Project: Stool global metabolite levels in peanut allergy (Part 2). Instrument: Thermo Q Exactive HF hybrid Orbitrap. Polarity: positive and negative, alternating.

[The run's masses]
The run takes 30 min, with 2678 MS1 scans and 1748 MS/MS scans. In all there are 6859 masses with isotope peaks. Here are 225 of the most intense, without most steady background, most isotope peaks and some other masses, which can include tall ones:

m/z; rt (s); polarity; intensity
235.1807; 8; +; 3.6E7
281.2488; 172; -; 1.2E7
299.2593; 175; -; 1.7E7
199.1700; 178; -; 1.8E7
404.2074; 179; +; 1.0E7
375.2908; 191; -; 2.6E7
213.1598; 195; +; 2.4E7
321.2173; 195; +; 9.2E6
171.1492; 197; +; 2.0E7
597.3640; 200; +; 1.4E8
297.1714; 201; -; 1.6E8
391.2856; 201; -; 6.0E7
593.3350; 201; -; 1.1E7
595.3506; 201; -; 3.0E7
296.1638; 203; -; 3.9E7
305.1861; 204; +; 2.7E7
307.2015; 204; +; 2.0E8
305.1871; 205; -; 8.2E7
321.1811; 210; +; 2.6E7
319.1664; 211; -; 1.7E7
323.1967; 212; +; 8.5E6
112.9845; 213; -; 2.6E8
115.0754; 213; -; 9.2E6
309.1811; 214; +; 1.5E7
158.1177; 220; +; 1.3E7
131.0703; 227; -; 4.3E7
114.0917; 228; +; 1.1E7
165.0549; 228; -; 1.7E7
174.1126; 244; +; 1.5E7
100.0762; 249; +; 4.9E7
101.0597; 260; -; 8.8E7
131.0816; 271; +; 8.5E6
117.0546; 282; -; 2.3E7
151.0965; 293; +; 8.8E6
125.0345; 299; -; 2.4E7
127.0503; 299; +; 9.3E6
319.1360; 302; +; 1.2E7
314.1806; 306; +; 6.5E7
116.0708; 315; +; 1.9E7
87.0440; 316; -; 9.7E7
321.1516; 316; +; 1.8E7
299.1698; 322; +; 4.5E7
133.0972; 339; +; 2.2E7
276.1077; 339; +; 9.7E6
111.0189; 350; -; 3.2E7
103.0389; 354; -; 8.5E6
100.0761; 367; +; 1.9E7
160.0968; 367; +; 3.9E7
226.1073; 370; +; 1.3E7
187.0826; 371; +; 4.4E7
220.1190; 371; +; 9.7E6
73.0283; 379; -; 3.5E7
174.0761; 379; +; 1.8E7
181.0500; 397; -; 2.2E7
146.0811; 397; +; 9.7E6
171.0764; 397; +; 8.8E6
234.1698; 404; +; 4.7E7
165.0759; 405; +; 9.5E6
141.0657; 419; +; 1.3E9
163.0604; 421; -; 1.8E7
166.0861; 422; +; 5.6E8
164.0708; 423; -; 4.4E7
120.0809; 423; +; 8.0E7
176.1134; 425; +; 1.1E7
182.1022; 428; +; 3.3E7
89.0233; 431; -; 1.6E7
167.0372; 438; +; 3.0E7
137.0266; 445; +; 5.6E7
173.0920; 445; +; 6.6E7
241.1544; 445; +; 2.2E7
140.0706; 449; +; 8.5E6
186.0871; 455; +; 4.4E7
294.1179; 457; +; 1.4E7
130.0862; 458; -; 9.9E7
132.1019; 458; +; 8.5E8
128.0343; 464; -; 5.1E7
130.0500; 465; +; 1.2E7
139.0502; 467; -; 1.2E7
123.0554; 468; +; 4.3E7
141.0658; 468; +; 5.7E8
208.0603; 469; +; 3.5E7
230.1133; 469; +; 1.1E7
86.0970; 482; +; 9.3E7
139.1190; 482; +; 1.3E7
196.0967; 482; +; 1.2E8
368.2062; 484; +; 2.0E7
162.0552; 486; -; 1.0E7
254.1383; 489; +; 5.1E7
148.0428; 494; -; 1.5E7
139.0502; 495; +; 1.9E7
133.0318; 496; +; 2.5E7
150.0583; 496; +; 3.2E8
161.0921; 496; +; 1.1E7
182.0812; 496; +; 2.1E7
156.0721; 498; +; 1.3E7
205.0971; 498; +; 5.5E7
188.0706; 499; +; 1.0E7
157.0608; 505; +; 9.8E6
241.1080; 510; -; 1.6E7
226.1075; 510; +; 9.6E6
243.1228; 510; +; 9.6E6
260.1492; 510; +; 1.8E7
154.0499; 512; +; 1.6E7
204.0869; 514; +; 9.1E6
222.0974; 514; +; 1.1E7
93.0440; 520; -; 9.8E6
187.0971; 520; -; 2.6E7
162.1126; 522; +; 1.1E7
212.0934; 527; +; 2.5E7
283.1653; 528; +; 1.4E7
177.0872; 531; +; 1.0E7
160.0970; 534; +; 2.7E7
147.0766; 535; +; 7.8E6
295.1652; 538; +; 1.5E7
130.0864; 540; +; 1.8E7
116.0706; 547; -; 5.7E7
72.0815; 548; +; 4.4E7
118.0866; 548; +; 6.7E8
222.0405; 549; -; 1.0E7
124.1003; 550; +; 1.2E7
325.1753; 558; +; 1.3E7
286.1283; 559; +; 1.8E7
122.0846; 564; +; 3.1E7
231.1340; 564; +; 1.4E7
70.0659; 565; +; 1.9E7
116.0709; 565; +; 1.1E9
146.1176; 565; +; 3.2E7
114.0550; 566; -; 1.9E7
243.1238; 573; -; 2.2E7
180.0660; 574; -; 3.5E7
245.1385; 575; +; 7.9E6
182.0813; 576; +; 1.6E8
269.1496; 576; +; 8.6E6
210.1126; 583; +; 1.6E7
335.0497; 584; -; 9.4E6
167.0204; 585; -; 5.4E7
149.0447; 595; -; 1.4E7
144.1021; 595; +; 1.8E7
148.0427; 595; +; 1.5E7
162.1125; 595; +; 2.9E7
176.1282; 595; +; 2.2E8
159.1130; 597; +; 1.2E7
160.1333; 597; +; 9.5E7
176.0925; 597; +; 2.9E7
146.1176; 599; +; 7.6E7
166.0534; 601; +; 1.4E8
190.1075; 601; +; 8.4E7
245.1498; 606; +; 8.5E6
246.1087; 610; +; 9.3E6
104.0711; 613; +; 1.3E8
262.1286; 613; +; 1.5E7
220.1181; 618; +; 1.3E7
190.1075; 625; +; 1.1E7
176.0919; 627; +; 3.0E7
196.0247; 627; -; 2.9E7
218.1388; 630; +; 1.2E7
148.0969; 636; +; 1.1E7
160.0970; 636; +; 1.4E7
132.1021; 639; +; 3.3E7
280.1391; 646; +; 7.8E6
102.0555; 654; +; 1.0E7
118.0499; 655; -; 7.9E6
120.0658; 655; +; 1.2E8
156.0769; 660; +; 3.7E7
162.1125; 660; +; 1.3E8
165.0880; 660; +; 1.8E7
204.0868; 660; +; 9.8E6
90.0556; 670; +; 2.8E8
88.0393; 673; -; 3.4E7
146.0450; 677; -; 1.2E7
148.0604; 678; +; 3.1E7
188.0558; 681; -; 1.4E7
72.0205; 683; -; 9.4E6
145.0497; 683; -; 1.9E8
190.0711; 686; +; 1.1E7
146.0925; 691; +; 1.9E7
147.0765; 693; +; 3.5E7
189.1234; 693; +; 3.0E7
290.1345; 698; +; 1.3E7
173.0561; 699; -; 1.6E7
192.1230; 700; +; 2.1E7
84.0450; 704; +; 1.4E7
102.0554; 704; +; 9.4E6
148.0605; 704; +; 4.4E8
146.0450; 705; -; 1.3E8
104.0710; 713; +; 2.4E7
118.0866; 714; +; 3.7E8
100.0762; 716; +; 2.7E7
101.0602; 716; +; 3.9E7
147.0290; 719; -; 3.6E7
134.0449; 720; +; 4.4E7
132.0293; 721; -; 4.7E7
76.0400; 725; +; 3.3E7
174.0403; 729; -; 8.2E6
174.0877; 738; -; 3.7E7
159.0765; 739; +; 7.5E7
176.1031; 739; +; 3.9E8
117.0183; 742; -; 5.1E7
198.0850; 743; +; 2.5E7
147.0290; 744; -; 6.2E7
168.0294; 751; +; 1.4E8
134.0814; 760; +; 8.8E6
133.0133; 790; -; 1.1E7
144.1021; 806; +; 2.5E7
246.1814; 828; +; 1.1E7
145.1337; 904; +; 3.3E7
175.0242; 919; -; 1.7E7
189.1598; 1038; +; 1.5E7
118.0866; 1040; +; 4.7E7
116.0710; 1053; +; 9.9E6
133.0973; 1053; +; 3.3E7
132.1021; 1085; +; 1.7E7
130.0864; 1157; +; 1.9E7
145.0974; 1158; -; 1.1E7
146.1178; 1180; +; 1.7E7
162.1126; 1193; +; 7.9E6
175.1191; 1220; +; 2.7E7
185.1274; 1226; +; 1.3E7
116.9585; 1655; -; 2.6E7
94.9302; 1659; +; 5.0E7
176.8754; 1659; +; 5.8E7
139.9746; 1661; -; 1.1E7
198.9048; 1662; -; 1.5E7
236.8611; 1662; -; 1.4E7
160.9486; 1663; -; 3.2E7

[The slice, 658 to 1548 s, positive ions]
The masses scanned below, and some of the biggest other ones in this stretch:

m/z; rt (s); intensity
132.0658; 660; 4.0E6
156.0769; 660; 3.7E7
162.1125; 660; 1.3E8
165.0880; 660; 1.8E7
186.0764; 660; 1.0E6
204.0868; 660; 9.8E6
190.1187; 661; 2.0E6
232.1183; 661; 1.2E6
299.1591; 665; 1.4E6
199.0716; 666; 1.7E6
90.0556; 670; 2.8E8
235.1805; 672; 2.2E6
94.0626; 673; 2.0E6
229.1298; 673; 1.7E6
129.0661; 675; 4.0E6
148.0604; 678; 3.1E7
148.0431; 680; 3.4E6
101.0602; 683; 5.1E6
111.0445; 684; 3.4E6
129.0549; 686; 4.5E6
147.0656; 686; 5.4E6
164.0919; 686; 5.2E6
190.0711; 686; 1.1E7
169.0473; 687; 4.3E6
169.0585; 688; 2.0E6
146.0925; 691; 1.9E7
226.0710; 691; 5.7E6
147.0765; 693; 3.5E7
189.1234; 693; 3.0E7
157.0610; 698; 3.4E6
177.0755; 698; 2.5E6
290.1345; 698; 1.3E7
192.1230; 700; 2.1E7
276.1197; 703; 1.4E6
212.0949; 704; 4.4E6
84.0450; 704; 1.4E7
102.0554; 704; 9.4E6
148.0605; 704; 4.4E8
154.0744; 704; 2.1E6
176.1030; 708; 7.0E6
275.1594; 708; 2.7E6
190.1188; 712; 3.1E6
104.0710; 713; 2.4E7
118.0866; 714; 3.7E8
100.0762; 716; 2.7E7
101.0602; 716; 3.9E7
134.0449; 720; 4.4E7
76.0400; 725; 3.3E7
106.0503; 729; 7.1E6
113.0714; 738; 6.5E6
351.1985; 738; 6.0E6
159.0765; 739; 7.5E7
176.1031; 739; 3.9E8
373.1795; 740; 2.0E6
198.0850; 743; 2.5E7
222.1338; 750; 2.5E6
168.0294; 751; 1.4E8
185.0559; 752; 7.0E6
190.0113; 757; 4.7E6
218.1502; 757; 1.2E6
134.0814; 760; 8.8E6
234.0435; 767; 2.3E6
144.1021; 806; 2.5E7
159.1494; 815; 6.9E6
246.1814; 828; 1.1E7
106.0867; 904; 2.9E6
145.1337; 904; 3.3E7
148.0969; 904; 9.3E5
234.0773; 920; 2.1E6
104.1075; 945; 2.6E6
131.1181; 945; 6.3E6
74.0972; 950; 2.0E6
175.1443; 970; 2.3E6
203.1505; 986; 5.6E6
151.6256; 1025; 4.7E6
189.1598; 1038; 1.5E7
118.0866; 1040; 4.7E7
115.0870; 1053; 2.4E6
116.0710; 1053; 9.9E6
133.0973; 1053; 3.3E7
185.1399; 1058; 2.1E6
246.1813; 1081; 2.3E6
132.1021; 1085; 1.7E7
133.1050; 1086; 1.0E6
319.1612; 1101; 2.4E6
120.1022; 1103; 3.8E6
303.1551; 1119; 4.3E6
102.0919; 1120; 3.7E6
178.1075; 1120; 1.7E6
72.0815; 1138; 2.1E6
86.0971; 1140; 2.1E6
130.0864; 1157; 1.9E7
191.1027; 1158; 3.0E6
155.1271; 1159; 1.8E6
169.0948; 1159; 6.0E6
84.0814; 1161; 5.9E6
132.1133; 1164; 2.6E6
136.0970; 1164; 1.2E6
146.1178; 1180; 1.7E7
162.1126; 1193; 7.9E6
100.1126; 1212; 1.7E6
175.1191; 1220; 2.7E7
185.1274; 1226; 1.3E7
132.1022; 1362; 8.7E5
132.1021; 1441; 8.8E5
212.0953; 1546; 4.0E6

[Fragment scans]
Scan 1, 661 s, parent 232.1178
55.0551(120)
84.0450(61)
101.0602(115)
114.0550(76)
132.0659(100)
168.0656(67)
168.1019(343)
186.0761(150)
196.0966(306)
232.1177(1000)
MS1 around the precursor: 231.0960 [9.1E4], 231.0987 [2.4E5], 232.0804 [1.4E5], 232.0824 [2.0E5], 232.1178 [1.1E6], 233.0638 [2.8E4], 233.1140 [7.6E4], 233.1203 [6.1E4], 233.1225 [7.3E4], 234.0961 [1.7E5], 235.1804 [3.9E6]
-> Ion C10H18NO5+, likely [M+H]+ of C10H17NO5; structure open.
Structure candidates for C10H17NO5 [M+H]+, most likely first:
0.17 O=C(O)CCCCN1CC(O)CC1C(=O)O (in silico)
0.04 O=C(O)CCCCN1CC(=O)C(O)C1CO
0.79 not listed
Peaks:
55.0551 = C4H7+
84.0450 = C4H6NO+
101.0602 = C5H9O2+
114.0550 = C5H8NO2+
132.0659 = C5H10NO3+
168.0656 = C8H10NO3+
168.1019 = C9H14NO2+ loss of CH2O2 + H2O
186.0761 = C8H12NO4+ loss of C2H6O
196.0966 = C10H14NO3+ loss of 2 H2O
232.1177 = C10H18NO5+ (precursor)

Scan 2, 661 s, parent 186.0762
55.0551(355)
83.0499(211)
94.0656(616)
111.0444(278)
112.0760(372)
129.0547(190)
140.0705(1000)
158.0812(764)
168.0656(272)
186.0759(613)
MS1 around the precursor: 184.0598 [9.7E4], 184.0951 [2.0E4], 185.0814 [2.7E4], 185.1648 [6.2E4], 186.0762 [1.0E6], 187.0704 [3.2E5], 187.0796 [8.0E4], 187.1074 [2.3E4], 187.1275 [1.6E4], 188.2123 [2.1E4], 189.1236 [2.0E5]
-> The ion is C8H12NO4+. Likely class: Carboxylic acids and derivatives.
Peaks:
55.0551 = C4H7+
83.0499 = C5H7O+
94.0656 = C6H8N+ loss of C2H4O4
111.0444 = C6H7O2+ loss of C2H5NO2
112.0760 = C6H10NO+ loss of C2H2O3
129.0547 = C6H9O3+ loss of C2H3NO
140.0705 = C7H10NO2+ loss of CH2O2
158.0812 = C7H12NO3+ loss of CO
168.0656 = C8H10NO3+ loss of H2O
186.0759 = C8H12NO4+ (precursor)

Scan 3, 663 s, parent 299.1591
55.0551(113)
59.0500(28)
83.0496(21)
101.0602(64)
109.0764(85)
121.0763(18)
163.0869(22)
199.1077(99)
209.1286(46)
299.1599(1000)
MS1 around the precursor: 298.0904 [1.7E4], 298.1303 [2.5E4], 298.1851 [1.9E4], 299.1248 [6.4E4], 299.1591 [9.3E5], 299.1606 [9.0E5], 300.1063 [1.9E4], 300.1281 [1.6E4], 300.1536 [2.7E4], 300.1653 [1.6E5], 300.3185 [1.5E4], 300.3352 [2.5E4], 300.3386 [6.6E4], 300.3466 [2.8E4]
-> Small ions: 109.0764 C6H9N2+, 83.0496 C5H7O+, 59.0500 C3H7O+, 55.0551 C4H7+. Ranked ion formulas (unconfirmed): C14H23N2O5+, score 0.45. The spectrum may be mixed.

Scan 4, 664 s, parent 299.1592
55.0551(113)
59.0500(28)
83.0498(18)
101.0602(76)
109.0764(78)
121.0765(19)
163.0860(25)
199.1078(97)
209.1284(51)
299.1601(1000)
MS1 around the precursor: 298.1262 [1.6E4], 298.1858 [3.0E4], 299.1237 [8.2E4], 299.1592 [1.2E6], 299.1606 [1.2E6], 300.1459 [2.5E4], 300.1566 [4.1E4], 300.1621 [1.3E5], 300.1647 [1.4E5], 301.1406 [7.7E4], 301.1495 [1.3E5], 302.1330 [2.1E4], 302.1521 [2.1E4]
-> Ranked ion formulas (unconfirmed): C14H23N2O5+, score 0.58. Top candidate: [M+H]+ of C14H22N2O5. Under C14H23N2O5+: assigned product ions: 209.1284 C11H17N2O2+, 199.1078 C9H15N2O3+, 163.0860 C9H11N2O+, 121.0765 C7H9N2+, 109.0764 C6H9N2+, 101.0602 C5H9O2+, 83.0498 C5H7O+, 59.0500 C3H7O+, 55.0551 C4H7+. The spectrum may be mixed.

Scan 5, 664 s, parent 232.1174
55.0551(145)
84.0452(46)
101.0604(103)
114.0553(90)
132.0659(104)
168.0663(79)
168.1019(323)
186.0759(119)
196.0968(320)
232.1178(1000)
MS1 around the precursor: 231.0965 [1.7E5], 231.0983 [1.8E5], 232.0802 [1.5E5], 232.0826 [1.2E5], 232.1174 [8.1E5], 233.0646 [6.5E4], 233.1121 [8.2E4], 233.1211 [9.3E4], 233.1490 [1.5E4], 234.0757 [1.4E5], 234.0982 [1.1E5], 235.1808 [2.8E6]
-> Ion C10H18NO5+, likely [M+H]+ of C10H17NO5; structure open.
Structure candidates for C10H17NO5 [M+H]+, most likely first:
0.17 O=C(O)CCCCN1CC(O)CC1C(=O)O (in silico)
0.04 O=C(O)CCCCN1CC(=O)C(O)C1CO
0.79 not listed
Peaks:
55.0551 = C4H7+
84.0452 = C4H6NO+
101.0604 = C5H9O2+
114.0553 = C5H8NO2+
132.0659 = C5H10NO3+
168.0663 = C8H10NO3+
168.1019 = C9H14NO2+ loss of CH2O2 + H2O
186.0759 = C8H12NO4+ loss of C2H6O
196.0968 = C10H14NO3+ loss of 2 H2O
232.1178 = C10H18NO5+ (precursor)

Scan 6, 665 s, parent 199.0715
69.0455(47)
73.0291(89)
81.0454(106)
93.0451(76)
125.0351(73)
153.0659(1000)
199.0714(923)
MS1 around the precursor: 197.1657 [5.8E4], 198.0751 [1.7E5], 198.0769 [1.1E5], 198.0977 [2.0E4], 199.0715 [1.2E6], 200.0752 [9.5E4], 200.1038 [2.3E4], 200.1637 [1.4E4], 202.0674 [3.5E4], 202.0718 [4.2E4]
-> Ion C8H11N2O4+, likely [M+H]+ of C8H10N2O4; structure open.
Peaks:
69.0455 = C3H5N2+
73.0291 = C3H5O2+
81.0454 = C4H5N2+
93.0451 = C5H5N2+
125.0351 = C5H5N2O2+ loss of C3H6O2
153.0659 = C7H9N2O2+ loss of CH2O2
199.0714 = C8H11N2O4+ (precursor)

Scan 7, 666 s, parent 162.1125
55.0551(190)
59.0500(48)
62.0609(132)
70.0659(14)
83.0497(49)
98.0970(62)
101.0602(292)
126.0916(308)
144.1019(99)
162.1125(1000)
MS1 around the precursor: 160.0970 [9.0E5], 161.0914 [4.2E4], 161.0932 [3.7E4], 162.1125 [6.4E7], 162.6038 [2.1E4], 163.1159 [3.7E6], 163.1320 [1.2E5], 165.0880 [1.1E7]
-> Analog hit: 3-Amino-2,2-dimethylpropanoic acid | CC(C)(CN)C(=O)O | [M+H]+ | delta +44.0262 | +C2H4O. Formula C7H15NO3, [M+H]+. The formula is firmer than the structure.
Peaks:
55.0551 = C4H7+
59.0500 = C3H7O+
83.0497 = C5H7O+
101.0602 = C5H9O2+ loss of C2H7NO
126.0916 = C7H12NO+ loss of 2 H2O
144.1019 = C7H14NO2+ loss of H2O
162.1125 = C7H16NO3+ (precursor)

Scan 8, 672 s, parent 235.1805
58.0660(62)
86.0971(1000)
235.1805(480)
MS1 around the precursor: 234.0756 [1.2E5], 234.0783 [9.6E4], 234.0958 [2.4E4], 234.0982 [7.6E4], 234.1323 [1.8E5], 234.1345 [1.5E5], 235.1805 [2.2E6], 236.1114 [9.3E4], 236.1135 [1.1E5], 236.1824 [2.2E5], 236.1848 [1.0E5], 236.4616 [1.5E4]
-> Ion C14H23N2O+, likely [M+H]+ of C14H22N2O; structure open.
Peaks:
58.0660 = C3H8N+
86.0971 = C5H12N+
235.1805 = C14H23N2O+ (precursor)

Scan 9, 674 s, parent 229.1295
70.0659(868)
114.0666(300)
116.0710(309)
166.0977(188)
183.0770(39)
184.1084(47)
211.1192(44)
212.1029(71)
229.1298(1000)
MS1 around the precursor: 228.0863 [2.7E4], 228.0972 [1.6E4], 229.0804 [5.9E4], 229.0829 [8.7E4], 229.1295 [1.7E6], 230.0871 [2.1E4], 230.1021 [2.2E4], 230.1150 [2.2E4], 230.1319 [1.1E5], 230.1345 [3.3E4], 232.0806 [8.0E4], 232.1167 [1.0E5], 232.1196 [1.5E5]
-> [M+H]+ of C9H16N4O3. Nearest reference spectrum N(delta)-(5-Methyl-4-oxo-2-imidazolin-2-yl)ornithine, CC1N=C(NCCCC(N)C(=O)O)NC1=O; the fit is partial, so an isomer is as likely. Ambiguous: Cc1[nH]c(NCCCC(N)C(=O)O)nc1O fits too. (Organic acids and derivatives > Carboxylic acids and derivatives).
Peaks:
70.0659 = C4H8N+
114.0666 = C4H8N3O+
116.0710 = C5H10NO2+
166.0977 = C8H12N3O+ loss of CH5NO2
184.1084 = C8H14N3O2+ loss of CH3NO
211.1192 = C9H15N4O2+ loss of H2O
212.1029 = C9H14N3O3+ loss of NH3
229.1298 = C9H17N4O3+ (precursor)

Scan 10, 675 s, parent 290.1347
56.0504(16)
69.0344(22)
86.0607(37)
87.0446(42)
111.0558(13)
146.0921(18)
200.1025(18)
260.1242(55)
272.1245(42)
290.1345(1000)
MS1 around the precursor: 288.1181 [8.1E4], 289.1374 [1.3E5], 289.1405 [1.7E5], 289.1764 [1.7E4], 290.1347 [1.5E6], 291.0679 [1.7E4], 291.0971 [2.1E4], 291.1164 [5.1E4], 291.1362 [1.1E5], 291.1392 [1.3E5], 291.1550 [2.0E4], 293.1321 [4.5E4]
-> Ion formula probably C11H20N3O6+.
Peaks:
56.0504 = C3H6N+
69.0344 = C4H5O+
86.0607 = C4H8NO+
87.0446 = C4H7O2+
111.0558 = C5H7N2O+
146.0921 = C5H12N3O2+
200.1025 = C8H14N3O3+ loss of C3H6O3
260.1242 = C10H18N3O5+ loss of CH2O
272.1245 = C11H18N3O5+ loss of H2O
290.1345 = C11H20N3O6+ (precursor)

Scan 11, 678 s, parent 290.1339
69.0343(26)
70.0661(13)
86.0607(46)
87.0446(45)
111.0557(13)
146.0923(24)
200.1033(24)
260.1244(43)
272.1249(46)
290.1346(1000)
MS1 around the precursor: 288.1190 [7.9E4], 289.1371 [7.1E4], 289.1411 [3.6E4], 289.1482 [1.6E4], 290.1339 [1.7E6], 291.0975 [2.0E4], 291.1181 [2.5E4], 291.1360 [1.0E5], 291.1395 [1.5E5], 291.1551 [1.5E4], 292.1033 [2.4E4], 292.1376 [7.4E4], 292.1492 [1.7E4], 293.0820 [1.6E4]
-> The ion is C11H20N3O6+.
Peaks:
69.0343 = C4H5O+
70.0661 = C4H8N+
86.0607 = C4H8NO+
87.0446 = C4H7O2+
111.0557 = C5H7N2O+
146.0923 = C5H12N3O2+
200.1033 = C8H14N3O3+ loss of C3H6O3
260.1244 = C10H18N3O5+ loss of CH2O
272.1249 = C11H18N3O5+ loss of H2O
290.1346 = C11H20N3O6+ (precursor)

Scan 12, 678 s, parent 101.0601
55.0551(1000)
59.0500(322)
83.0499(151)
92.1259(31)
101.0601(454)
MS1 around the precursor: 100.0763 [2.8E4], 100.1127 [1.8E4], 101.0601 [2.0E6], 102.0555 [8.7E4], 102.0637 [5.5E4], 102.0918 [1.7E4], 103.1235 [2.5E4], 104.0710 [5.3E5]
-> Ion C5H9O2+, likely [M+H]+ of C5H8O2; structure open. Likely class: Lactones.
Structure candidates for C5H8O2 [M+H]+, most likely first:
0.47 5-valerolactone, O=C1CCCCO1
0.09 pent-2-enoic acid, CCC=CC(=O)O
0.05 4-ethyloxetan-2-one, CCC1CC(=O)O1
0.39 not listed
Peaks:
55.0551 = C4H7+ loss of CH2O2
59.0500 = C3H7O+ loss of C2H2O
83.0499 = C5H7O+ loss of H2O
101.0601 = C5H9O2+ (precursor)

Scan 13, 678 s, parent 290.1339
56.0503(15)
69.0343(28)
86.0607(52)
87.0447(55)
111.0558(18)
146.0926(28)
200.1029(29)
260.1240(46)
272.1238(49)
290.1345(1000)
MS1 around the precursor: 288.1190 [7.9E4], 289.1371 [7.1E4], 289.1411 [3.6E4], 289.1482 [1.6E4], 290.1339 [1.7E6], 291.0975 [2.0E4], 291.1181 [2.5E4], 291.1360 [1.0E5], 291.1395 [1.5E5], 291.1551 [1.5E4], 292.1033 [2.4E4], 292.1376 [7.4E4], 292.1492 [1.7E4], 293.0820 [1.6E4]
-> The ion is C11H20N3O6+.
Peaks:
56.0503 = C3H6N+
69.0343 = C4H5O+
86.0607 = C4H8NO+
87.0447 = C4H7O2+
111.0558 = C5H7N2O+
146.0926 = C5H12N3O2+
200.1029 = C8H14N3O3+ loss of C3H6O3
260.1240 = C10H18N3O5+ loss of CH2O
272.1238 = C11H18N3O5+ loss of H2O
290.1345 = C11H20N3O6+ (precursor)

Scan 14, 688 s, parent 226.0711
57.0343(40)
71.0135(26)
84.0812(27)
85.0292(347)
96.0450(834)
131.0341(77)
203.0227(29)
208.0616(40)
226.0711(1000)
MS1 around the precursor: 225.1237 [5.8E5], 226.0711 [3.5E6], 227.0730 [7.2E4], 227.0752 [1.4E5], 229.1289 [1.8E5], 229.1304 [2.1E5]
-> The ion is C10H12NO5+.
Structure candidates for C10H12NO5 [M]+, most likely first:
0.18 O=C(O)CCC(C(=O)O)[n+]1cccc(O)c1 (in silico)
0.82 not listed
Peaks:
57.0343 = C3H5O+
85.0292 = C4H5O2+
96.0450 = C5H6NO+
131.0341 = C5H7O4+ loss of C5H5NO
208.0616 = C10H10NO4+ loss of H2O
226.0711 = C10H12NO5+ (precursor)

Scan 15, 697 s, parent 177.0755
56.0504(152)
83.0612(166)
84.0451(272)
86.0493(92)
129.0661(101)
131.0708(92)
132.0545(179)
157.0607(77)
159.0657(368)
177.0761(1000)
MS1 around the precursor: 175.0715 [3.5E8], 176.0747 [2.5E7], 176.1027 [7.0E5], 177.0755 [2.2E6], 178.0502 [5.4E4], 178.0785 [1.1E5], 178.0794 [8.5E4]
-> Losses from the precursor: H2O to 159.0657, CH3NO to 132.0545, CH2O2 to 131.0708. Small ions: 84.0451 C4H6NO+, 83.0612 C4H7N2+, 56.0504 C3H6N+. Possible markers: 84.0451 (glutamate or glutamine fragment).

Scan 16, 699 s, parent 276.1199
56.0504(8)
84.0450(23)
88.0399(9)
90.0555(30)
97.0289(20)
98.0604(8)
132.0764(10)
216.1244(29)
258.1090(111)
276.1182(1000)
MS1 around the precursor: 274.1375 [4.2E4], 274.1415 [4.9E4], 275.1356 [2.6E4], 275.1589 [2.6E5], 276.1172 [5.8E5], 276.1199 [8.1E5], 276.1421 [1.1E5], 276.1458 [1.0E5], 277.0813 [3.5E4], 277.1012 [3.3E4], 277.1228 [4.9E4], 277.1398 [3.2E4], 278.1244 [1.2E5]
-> Ion formula probably C10H18N3O6+. The spectrum may be mixed.
Peaks:
56.0504 = C3H6N+
84.0450 = C4H6NO+
88.0399 = C3H6NO2+
90.0555 = C3H8NO2+
97.0289 = C5H5O2+
98.0604 = C5H8NO+
132.0764 = C4H10N3O2+
258.1090 = C10H16N3O5+ loss of H2O
276.1182 = C10H18N3O6+ (precursor)

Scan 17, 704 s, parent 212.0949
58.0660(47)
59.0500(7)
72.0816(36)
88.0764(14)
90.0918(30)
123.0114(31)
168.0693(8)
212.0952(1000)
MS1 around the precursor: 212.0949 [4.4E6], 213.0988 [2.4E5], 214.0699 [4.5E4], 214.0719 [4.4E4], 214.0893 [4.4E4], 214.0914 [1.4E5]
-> The ion is C7H18NO4S+. Likely class: Organic sulfonic acids and derivatives.
Peaks:
58.0660 = C3H8N+
59.0500 = C3H7O+
72.0816 = C4H10N+
88.0764 = C4H10NO+
90.0918 = C4H12NO+
123.0114 = C3H7O3S+ loss of C4H11NO
168.0693 = C5H14NO3S+ loss of C2H4O
212.0952 = C7H18NO4S+ (precursor)

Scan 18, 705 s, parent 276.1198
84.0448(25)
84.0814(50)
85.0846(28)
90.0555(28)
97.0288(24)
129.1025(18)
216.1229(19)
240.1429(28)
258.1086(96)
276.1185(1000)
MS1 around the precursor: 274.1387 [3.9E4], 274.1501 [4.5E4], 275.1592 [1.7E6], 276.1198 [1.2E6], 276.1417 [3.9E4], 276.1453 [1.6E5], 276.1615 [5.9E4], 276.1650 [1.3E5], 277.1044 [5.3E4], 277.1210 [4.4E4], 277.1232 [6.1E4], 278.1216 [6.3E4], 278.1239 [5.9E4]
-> Ion formula probably C10H18N3O6+. The call may need more than this one scan.
Peaks:
84.0448 = C4H6NO+
84.0814 = C5H10N+
90.0555 = C3H8NO2+
97.0288 = C5H5O2+
129.1025 = C6H13N2O+
258.1086 = C10H16N3O5+ loss of H2O
276.1185 = C10H18N3O6+ (precursor)

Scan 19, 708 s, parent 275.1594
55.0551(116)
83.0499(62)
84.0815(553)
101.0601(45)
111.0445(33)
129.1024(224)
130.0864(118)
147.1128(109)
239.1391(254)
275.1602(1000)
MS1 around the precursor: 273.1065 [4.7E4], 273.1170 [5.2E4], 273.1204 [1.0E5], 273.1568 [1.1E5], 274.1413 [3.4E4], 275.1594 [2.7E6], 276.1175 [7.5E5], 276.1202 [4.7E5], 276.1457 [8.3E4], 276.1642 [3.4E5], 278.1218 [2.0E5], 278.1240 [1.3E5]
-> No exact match. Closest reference: C4:0 N-Acyl Lysine, CCCC(=O)NCCCCC(N)C(=O)O ([M+H]+ 217.1547), shifted by +58.0055 (+C2H2O2). Ion C12H23N2O5+, neutral C12H22N2O5. The link is tentative.
Peaks:
84.0815 = C5H10N+
101.0601 = C5H9O2+
129.1024 = C6H13N2O+
130.0864 = C6H12NO2+
147.1128 = C6H15N2O2+
239.1391 = C12H19N2O3+ loss of 2 H2O
275.1602 = C12H23N2O5+ (precursor)

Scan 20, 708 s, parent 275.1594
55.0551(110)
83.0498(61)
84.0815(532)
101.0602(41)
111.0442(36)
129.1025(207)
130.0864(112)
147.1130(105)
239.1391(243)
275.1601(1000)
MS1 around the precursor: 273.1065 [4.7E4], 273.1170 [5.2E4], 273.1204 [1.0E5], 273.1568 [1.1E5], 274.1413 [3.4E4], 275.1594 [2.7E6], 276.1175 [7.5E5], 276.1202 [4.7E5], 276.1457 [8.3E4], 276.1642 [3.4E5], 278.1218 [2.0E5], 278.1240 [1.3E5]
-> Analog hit: C4:0 N-Acyl Lysine | CCCC(=O)NCCCCC(N)C(=O)O | [M+H]+ | delta +58.0055 | +C2H2O2. Ion C12H23N2O5+, neutral C12H22N2O5. Treat the relationship as a lead only.
Peaks:
55.0551 = C4H7+
84.0815 = C5H10N+
101.0602 = C5H9O2+
129.1025 = C6H13N2O+
130.0864 = C6H12NO2+
147.1130 = C6H15N2O2+
239.1391 = C12H19N2O3+ loss of 2 H2O
275.1601 = C12H23N2O5+ (precursor)

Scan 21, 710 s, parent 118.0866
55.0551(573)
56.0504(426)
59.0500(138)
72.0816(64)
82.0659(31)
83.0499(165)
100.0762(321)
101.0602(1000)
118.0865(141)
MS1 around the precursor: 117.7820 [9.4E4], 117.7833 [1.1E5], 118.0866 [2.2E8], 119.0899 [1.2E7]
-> Formula C5H11NO2, ion [M+H]+. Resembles 5-aminopentanoate (NCCCCC(=O)O) but not peak for peak; possibly an isomer. Could also be 3-Amino-2,2-dimethylpropanoic acid (CC(C)(CN)C(=O)O). Compound class: Carboxylic acids and derivatives.
Peaks:
55.0551 = C4H7+ loss of CH5NO2
56.0504 = C3H6N+ loss of C2H6O2
59.0500 = C3H7O+ loss of C2H5NO
72.0816 = C4H10N+ loss of CH2O2
82.0659 = C5H8N+ loss of 2 H2O
83.0499 = C5H7O+ loss of H2O + NH3
100.0762 = C5H10NO+ loss of H2O
101.0602 = C5H9O2+ loss of NH3
118.0865 = C5H12NO2+ (precursor)

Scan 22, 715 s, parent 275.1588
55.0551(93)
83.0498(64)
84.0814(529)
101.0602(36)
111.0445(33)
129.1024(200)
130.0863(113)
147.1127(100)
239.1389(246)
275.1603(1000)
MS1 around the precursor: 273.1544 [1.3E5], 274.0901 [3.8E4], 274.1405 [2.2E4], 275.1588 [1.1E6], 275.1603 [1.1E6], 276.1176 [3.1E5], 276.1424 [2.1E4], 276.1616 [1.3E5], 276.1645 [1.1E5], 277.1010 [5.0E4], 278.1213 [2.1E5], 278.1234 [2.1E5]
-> Ion C12H23N2O5+, likely [M+H]+ of C12H22N2O5; structure open. Likely class: Carboxylic acids and derivatives.
Structure candidates for C12H22N2O5 [M+H]+, most likely first:
0.16 6-amino-2-(5-carboxypentanoylamino)hexanoic acid, NCCCCC(NC(=O)CCCCC(=O)O)C(=O)O (in silico)
0.84 not listed
Peaks:
55.0551 = C4H7+
83.0498 = C5H7O+
84.0814 = C5H10N+
101.0602 = C5H9O2+
111.0445 = C6H7O2+
129.1024 = C6H13N2O+
130.0863 = C6H12NO2+
147.1127 = C6H15N2O2+
239.1389 = C12H19N2O3+ loss of 2 H2O
275.1603 = C12H23N2O5+ (precursor)

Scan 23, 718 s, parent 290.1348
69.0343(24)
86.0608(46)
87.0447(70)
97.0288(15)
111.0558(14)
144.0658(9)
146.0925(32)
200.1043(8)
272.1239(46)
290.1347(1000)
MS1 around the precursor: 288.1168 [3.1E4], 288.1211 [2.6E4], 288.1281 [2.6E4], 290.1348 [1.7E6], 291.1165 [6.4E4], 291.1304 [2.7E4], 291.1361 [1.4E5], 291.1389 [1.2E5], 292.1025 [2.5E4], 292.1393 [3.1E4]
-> The ion is C11H20N3O6+.
Peaks:
69.0343 = C4H5O+
86.0608 = C4H8NO+
87.0447 = C4H7O2+
97.0288 = C5H5O2+
111.0558 = C5H7N2O+
144.0658 = C6H10NO3+
146.0925 = C5H12N3O2+
200.1043 = C8H14N3O3+ loss of C3H6O3
272.1239 = C11H18N3O5+ loss of H2O
290.1347 = C11H20N3O6+ (precursor)

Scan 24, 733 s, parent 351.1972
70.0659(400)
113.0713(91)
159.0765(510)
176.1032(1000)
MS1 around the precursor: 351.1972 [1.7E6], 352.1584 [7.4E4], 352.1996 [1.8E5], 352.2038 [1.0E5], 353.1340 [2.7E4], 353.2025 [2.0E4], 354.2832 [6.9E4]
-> The ion is C12H27N6O6+. Likely class: Carboxylic acids and derivatives.
Peaks:
70.0659 = C4H8N+
113.0713 = C5H9N2O+
159.0765 = C6H11N2O3+
176.1032 = C6H14N3O3+

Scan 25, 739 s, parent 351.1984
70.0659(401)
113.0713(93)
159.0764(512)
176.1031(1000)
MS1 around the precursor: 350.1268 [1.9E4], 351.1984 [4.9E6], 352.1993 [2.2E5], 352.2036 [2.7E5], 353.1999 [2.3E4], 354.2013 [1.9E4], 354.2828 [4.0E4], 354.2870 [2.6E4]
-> The ion is C12H27N6O6+. Likely class: Carboxylic acids and derivatives.
Peaks:
70.0659 = C4H8N+
113.0713 = C5H9N2O+
159.0764 = C6H11N2O3+
176.1031 = C6H14N3O3+

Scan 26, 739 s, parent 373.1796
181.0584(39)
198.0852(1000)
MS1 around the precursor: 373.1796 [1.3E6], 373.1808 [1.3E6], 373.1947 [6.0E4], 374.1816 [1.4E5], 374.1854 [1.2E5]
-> The ion is C12H26N6NaO6+. Likely class: Carboxylic acids and derivatives.
Peaks:
198.0852 = C6H13N3NaO3+

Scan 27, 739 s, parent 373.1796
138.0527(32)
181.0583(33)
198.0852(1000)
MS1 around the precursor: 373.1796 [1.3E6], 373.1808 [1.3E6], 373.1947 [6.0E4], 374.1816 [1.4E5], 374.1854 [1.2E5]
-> The ion is C12H26N6NaO6+. Likely class: Carboxylic acids and derivatives.
Peaks:
198.0852 = C6H13N3NaO3+

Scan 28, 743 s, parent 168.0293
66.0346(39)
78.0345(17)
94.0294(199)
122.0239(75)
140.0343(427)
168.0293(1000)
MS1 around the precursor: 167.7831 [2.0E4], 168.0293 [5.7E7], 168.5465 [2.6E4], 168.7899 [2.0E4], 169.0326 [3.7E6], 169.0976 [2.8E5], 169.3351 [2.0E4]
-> [M+H]+, C7H5NO4, O=C(O)c1cccc(C(=O)O)n1, 2,6-Pyridinedicarboxylic acid [level 2]. Compound class: Organoheterocyclic compounds / Pyridines and derivatives.
Peaks:
66.0346 = C4H4N+
78.0345 = C5H4N+ loss of C2H2O4
94.0294 = C5H4NO+ loss of C2H2O3
122.0239 = C6H4NO2+ loss of CH2O2
140.0343 = C6H6NO3+ loss of CO
168.0293 = C7H6NO4+ (precursor)

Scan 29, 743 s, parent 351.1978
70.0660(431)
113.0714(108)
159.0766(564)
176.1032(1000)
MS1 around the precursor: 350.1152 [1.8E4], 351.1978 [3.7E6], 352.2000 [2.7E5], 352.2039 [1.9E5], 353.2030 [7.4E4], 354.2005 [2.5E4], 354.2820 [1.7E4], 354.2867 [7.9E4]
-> The ion is C12H27N6O6+. Likely class: Carboxylic acids and derivatives.
Peaks:
70.0660 = C4H8N+
113.0714 = C5H9N2O+
159.0766 = C6H11N2O3+
176.1032 = C6H14N3O3+

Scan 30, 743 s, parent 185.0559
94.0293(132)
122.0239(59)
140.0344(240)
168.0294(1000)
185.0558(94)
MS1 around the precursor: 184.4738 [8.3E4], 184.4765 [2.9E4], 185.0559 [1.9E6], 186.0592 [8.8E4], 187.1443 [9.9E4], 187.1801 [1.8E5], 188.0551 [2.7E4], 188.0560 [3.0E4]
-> Appears at about the same time as scan 28, and together they fit one molecule, C7H5NO4, as [M+H]+ there and [M+NH4]+ here. So this ion is probably C7H9N2O4+.
Peaks:
94.0293 = C5H4NO+ loss of C2H5NO3
122.0239 = C6H4NO2+ loss of CH5NO2
140.0344 = C6H6NO3+ loss of CH3NO
168.0294 = C7H6NO4+ loss of NH3
185.0558 = C7H9N2O4+ (precursor)

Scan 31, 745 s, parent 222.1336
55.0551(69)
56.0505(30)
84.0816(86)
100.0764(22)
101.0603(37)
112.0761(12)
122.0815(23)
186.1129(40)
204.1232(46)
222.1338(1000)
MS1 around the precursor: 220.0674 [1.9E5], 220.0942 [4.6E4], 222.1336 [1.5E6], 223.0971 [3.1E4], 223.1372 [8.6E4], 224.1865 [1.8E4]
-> Ion C9H20NO5+, likely [M+H]+ of C9H19NO5; structure open. Likely class: Hydroxy acids and derivatives.
Structure candidates for C9H19NO5 [M+H]+, most likely first:
0.21 O=C(O)CCCCNCC(O)C(O)CO (in silico)
0.03 O=C(O)CCCCNC(CO)(CO)CO
0.76 not listed
Peaks:
55.0551 = C4H7+
56.0505 = C3H6N+
84.0816 = C5H10N+
100.0764 = C5H10NO+
101.0603 = C5H9O2+
112.0761 = C6H10NO+
122.0815 = C4H12NO3+
186.1129 = C9H16NO3+ loss of 2 H2O
204.1232 = C9H18NO4+ loss of H2O
222.1338 = C9H20NO5+ (precursor)

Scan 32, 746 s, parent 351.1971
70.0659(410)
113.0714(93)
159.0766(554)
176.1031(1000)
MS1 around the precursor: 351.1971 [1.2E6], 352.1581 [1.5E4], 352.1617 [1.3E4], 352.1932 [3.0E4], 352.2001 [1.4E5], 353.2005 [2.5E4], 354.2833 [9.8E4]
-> The ion is C12H27N6O6+. Likely class: Carboxylic acids and derivatives.
Peaks:
70.0659 = C4H8N+
113.0714 = C5H9N2O+
159.0766 = C6H11N2O3+
176.1031 = C6H14N3O3+

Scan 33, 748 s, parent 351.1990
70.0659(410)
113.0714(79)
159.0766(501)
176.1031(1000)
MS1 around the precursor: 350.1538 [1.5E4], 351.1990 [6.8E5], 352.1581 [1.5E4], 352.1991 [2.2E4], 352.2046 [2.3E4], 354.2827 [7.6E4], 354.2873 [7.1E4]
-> The ion is C12H27N6O6+. Likely class: Carboxylic acids and derivatives.
Peaks:
70.0659 = C4H8N+
113.0714 = C5H9N2O+
159.0766 = C6H11N2O3+
176.1031 = C6H14N3O3+

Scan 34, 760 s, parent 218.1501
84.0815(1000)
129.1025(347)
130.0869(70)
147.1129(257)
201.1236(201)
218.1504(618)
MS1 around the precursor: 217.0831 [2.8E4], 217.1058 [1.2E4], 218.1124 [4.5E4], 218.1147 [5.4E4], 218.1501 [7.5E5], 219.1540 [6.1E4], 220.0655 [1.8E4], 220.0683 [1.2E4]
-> The ion is C9H20N3O3+. Likely class: Carboxylic acids and derivatives.
Peaks:
84.0815 = C5H10N+
129.1025 = C6H13N2O+ loss of C3H7NO2
130.0869 = C6H12NO2+ loss of C3H8N2O
147.1129 = C6H15N2O2+ loss of C3H5NO
201.1236 = C9H17N2O3+ loss of NH3
218.1504 = C9H20N3O3+ (precursor)

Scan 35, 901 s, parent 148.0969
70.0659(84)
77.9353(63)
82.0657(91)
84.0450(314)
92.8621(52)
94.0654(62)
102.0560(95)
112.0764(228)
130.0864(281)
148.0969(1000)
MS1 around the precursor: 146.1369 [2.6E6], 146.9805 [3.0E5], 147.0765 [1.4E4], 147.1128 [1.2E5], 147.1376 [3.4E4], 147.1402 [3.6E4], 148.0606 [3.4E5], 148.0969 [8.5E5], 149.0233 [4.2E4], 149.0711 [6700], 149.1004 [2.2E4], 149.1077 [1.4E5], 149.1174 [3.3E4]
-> The ion is C6H14NO3+.
Peaks:
70.0659 = C4H8N+ loss of C2H6O3
82.0657 = C5H8N+
84.0450 = C4H6NO+
94.0654 = C6H8N+ loss of 3 H2O
102.0560 = C4H8NO2+ loss of C2H6O
112.0764 = C6H10NO+ loss of 2 H2O
130.0864 = C6H12NO2+ loss of H2O
148.0969 = C6H14NO3+ (precursor)

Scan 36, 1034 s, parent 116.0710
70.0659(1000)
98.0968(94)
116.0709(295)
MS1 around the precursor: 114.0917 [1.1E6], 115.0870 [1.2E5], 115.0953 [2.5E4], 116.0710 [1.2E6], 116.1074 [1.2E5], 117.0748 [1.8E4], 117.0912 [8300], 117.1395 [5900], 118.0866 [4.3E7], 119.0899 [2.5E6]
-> Ion C5H10NO2+, likely [M+H]+ of C5H9NO2; structure open. Likely class: Carboxylic acids and derivatives.
Structure candidates for C5H9NO2 [M+H]+, most likely first:
0.47 Proline, O=C(O)C1CCCN1
0.04 Allylglycine, C=CCC(N)C(=O)O
0.49 not listed
Peaks:
70.0659 = C4H8N+ loss of CH2O2
116.0709 = C5H10NO2+ (precursor)

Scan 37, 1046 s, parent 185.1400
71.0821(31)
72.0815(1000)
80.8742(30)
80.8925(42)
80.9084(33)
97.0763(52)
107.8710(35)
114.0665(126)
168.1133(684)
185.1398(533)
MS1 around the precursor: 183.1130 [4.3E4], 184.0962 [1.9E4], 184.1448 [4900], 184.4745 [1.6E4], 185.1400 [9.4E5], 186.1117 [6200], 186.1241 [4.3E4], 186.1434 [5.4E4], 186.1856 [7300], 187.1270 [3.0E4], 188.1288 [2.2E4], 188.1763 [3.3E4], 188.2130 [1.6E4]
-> Ion C8H17N4O+, likely [M+H]+ of C8H16N4O; structure open.
Peaks:
72.0815 = C4H10N+
97.0763 = C5H9N2+ loss of C3H8N2O
114.0665 = C4H8N3O+ loss of C4H9N
168.1133 = C8H14N3O+ loss of NH3
185.1398 = C8H17N4O+ (precursor)

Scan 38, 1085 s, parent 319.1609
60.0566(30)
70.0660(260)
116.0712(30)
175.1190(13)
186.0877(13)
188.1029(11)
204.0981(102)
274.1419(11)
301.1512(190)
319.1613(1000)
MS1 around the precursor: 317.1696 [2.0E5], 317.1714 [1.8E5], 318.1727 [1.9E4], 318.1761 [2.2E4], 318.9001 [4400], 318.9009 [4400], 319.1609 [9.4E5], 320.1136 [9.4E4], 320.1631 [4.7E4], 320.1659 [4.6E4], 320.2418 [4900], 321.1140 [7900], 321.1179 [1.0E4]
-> Ion C12H23N4O6+, likely [M+H]+ of C12H22N4O6; structure open. Likely class: Carboxylic acids and derivatives.
Structure candidates for C12H22N4O6 [M+H]+, most likely first:
0.12 Imidazolone A, NC(CCCN=C1NC(=O)C(CC(O)C(O)CO)N1)C(=O)O
0.10 NC1=NC(CC(O)C(O)CO)C(=O)N1CCCC(N)C(=O)O
0.03 NC(CCCN=C1NC(C(=O)O)CC(C(O)CO)N1)C(=O)O (in silico)
0.03 NC(CCCN=C1NCC(C(=O)C(O)C(O)CO)N1)C(=O)O (in silico)
0.72 not listed
Peaks:
70.0660 = C4H8N+
116.0712 = C5H10NO2+
175.1190 = C6H15N4O2+
186.0877 = C7H12N3O3+
188.1029 = C7H14N3O3+
204.0981 = C7H14N3O4+
274.1419 = C11H20N3O5+ loss of CH3NO
301.1512 = C12H21N4O5+ loss of H2O
319.1613 = C12H23N4O6+ (precursor)

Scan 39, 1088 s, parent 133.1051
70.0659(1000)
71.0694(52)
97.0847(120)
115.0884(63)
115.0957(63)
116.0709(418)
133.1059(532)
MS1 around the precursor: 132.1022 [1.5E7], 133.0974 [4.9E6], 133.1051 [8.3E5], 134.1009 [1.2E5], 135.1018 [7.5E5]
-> No annotation. The spectrum may be mixed.

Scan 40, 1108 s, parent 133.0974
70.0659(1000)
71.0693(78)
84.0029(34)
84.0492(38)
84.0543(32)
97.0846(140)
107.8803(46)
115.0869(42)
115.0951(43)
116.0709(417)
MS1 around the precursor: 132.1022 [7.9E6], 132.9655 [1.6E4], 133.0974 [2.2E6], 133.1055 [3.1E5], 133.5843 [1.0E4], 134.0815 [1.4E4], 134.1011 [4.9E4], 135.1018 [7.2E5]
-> Losses from the precursor: NH3 to 116.0709. Ranked ion formulas (unconfirmed): C5H13N2O2+, score 0.87. Top candidate: [M+H]+ of C5H12N2O2. Under C5H13N2O2+: assigned ions: 116.0709 C5H10NO2+, 115.0869 C5H11N2O+, 70.0659 C4H8N+.

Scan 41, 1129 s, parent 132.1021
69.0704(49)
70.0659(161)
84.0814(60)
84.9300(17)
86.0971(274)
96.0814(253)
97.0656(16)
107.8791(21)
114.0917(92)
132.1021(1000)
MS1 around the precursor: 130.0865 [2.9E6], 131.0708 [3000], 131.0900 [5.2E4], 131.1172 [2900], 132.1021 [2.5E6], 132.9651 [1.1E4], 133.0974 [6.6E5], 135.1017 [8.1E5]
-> Ion C6H14NO2+, likely [M+H]+ of C6H13NO2; structure open.
Structure candidates for C6H13NO2 [M+H]+, most likely first:
0.12 Leucine, CC(C)CC(N)C(=O)O
0.05 3-iminohexane-2,5-diol, CC(O)CC(=N)C(C)O
0.04 Aminocaproic acid, NCCCCCC(=O)O
0.04 2-amino-5-hydroxyhexan-3-one, CC(O)CC(=O)C(C)N
0.75 not listed
Peaks:
69.0704 = C5H9+ loss of CH5NO2
70.0659 = C4H8N+ loss of C2H6O2
84.0814 = C5H10N+ loss of CH4O2
86.0971 = C5H12N+ loss of CH2O2
96.0814 = C6H10N+ loss of 2 H2O
97.0656 = C6H9O+ loss of H2O + NH3
114.0917 = C6H12NO+ loss of H2O
132.1021 = C6H14NO2+ (precursor)

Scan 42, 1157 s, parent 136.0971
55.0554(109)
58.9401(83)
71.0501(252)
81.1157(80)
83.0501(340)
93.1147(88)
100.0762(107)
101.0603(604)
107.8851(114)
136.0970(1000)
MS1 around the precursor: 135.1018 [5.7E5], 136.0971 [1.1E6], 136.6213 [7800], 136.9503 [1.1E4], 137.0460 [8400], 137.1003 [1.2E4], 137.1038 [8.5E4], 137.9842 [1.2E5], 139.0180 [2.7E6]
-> Ion formula probably C5H14NO3+.
Peaks:
55.0554 = C4H7+
71.0501 = C4H7O+
83.0501 = C5H7O+ loss of 2 H2O + NH3
100.0762 = C5H10NO+ loss of 2 H2O
101.0603 = C5H9O2+ loss of H2O + NH3
136.0970 = C5H14NO3+ (precursor)

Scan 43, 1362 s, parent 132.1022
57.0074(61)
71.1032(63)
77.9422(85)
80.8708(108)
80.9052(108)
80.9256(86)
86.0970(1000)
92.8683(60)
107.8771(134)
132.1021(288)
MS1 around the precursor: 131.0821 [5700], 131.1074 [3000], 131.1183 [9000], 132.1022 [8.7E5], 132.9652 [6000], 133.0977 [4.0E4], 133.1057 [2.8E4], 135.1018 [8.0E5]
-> Ion C6H14NO2+, likely [M+H]+ of C6H13NO2; structure open. Likely class: Carboxylic acids and derivatives.
Structure candidates for C6H13NO2 [M+H]+, most likely first:
0.27 Isoleucine, CCC(C)C(N)C(=O)O
0.04 Leucine, CC(C)CC(N)C(=O)O
0.69 not listed
Peaks:
86.0970 = C5H12N+ loss of CH2O2
132.1021 = C6H14NO2+ (precursor)

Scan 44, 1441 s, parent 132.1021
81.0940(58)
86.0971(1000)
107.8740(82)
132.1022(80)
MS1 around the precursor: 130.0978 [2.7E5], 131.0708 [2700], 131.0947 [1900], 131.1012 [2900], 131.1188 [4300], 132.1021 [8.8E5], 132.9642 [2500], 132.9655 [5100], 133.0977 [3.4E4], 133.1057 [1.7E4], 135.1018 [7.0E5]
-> Ion C6H14NO2+, likely [M+H]+ of C6H13NO2; structure open. Likely class: Carboxylic acids and derivatives.
Structure candidates for C6H13NO2 [M+H]+, most likely first:
0.27 Isoleucine, CCC(C)C(N)C(=O)O
0.05 Leucine, CC(C)CC(N)C(=O)O
0.68 not listed
Peaks:
86.0971 = C5H12N+ loss of CH2O2
132.1022 = C6H14NO2+ (precursor)

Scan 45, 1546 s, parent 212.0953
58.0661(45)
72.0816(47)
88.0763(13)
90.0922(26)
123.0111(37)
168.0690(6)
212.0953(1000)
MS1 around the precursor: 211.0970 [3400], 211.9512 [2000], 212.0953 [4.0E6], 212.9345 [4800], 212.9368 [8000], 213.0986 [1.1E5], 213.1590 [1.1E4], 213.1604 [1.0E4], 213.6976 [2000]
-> The ion is C7H18NO4S+. Likely class: Organic sulfonic acids and derivatives.
Peaks:
58.0661 = C3H8N+
72.0816 = C4H10N+
88.0763 = C4H10NO+
90.0922 = C4H12NO+
123.0111 = C3H7O3S+ loss of C4H11NO
168.0690 = C5H14NO3S+ loss of C2H4O
212.0953 = C7H18NO4S+ (precursor)

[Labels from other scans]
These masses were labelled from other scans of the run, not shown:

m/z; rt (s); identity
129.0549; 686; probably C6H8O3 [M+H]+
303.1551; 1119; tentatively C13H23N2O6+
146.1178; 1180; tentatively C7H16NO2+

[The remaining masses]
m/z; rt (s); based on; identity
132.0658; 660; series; probably a PEG-type polymer or detergent, one of a series with steps of C2H4O
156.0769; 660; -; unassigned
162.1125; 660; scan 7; probably C7H15NO3 [M+H]+
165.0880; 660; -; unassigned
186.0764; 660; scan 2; C8H12NO4+
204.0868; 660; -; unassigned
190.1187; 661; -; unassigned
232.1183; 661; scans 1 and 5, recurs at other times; probably C10H17NO5 [M+H]+ (perhaps background, or a peak's tail)
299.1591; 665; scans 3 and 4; unassigned
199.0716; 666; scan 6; probably C8H10N2O4 [M+H]+
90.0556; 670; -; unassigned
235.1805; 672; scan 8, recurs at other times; probably C14H22N2O [M+H]+ (perhaps background, or a peak's tail)
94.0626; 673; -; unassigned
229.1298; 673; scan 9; tentatively N(delta)-(5-Methyl-4-oxo-2-imidazolin-2-yl)ornithine or an isomer, C9H16N4O3 [M+H]+
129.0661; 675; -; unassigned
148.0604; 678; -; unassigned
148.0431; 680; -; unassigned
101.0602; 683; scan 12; probably C5H8O2 [M+H]+
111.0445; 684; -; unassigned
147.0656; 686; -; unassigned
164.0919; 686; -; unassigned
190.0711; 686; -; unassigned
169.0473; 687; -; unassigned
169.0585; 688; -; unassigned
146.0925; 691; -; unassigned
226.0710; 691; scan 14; C10H12NO5+
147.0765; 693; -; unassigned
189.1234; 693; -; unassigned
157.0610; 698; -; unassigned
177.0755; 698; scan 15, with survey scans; probably an isotope peak of 175.0715
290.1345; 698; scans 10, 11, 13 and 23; tentatively C11H20N3O6+
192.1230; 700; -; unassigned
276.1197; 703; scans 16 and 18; tentatively C10H18N3O6+ (the spectrum may be mixed)
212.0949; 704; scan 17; C7H18NO4S+
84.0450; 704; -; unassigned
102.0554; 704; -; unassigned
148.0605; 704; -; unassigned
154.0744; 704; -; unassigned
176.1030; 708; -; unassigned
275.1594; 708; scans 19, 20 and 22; probably C12H22N2O5 [M+H]+
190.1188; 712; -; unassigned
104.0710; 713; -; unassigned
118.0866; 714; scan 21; tentatively 5-aminopentanoate or an isomer, C5H11NO2 [M+H]+
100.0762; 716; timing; probably [M+H-H2O]+ of the molecule that gives 118.0866 (tentatively 5-aminopentanoate or an isomer)
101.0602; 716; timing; probably [M+H-NH3]+ of the molecule that gives 118.0866 (tentatively 5-aminopentanoate or an isomer)
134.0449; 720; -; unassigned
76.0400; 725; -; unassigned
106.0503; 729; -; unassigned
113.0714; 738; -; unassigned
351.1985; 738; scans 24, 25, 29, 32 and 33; C12H27N6O6+
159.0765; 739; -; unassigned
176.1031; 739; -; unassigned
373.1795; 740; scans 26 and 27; C12H26N6NaO6+
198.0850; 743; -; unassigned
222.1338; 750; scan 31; probably C9H19NO5 [M+H]+
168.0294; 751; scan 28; putatively 2,6-Pyridinedicarboxylic acid, C7H5NO4 [M+H]+
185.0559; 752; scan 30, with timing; probably [M+NH4]+ of the molecule that gives 168.0294 (putatively 2,6-Pyridinedicarboxylic acid)
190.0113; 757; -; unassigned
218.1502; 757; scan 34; C9H20N3O3+
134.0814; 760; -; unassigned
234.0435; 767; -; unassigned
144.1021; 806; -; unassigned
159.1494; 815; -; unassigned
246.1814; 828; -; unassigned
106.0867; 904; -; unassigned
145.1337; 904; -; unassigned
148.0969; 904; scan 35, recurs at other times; C6H14NO3+ (perhaps background, or a peak's tail)
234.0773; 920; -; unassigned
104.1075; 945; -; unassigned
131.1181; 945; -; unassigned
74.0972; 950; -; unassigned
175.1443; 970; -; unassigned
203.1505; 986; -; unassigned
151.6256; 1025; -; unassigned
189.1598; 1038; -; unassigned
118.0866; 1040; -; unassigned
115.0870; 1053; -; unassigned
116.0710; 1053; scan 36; probably C5H9NO2 [M+H]+
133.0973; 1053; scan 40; unassigned
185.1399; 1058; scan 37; probably C8H16N4O [M+H]+
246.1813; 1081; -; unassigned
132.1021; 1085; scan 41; probably C6H13NO2 [M+H]+
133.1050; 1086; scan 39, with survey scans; probably an isotope peak of 132.1021
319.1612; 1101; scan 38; probably C12H22N4O6 [M+H]+
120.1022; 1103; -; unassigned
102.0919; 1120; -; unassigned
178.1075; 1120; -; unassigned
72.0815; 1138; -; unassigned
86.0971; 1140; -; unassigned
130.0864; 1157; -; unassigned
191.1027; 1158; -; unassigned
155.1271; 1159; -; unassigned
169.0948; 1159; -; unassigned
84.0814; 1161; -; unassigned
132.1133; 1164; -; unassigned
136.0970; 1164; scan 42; tentatively C5H14NO3+
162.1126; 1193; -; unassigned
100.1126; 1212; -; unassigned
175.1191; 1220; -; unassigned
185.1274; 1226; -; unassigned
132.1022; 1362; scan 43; probably C6H13NO2 [M+H]+
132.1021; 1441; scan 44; probably C6H13NO2 [M+H]+
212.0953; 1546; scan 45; C7H18NO4S+

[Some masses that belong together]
- At 714 s, 3 masses probably come from one molecule, tentatively 5-aminopentanoate or an isomer (C5H11NO2): 118.0866 [M+H]+, 100.0762 [M+H-H2O]+ and 101.0602 [M+H-NH3]+.
- At 751 s, 2 masses probably come from one molecule, putatively 2,6-Pyridinedicarboxylic acid (C7H5NO4): 168.0294 [M+H]+ and 185.0559 [M+NH4]+.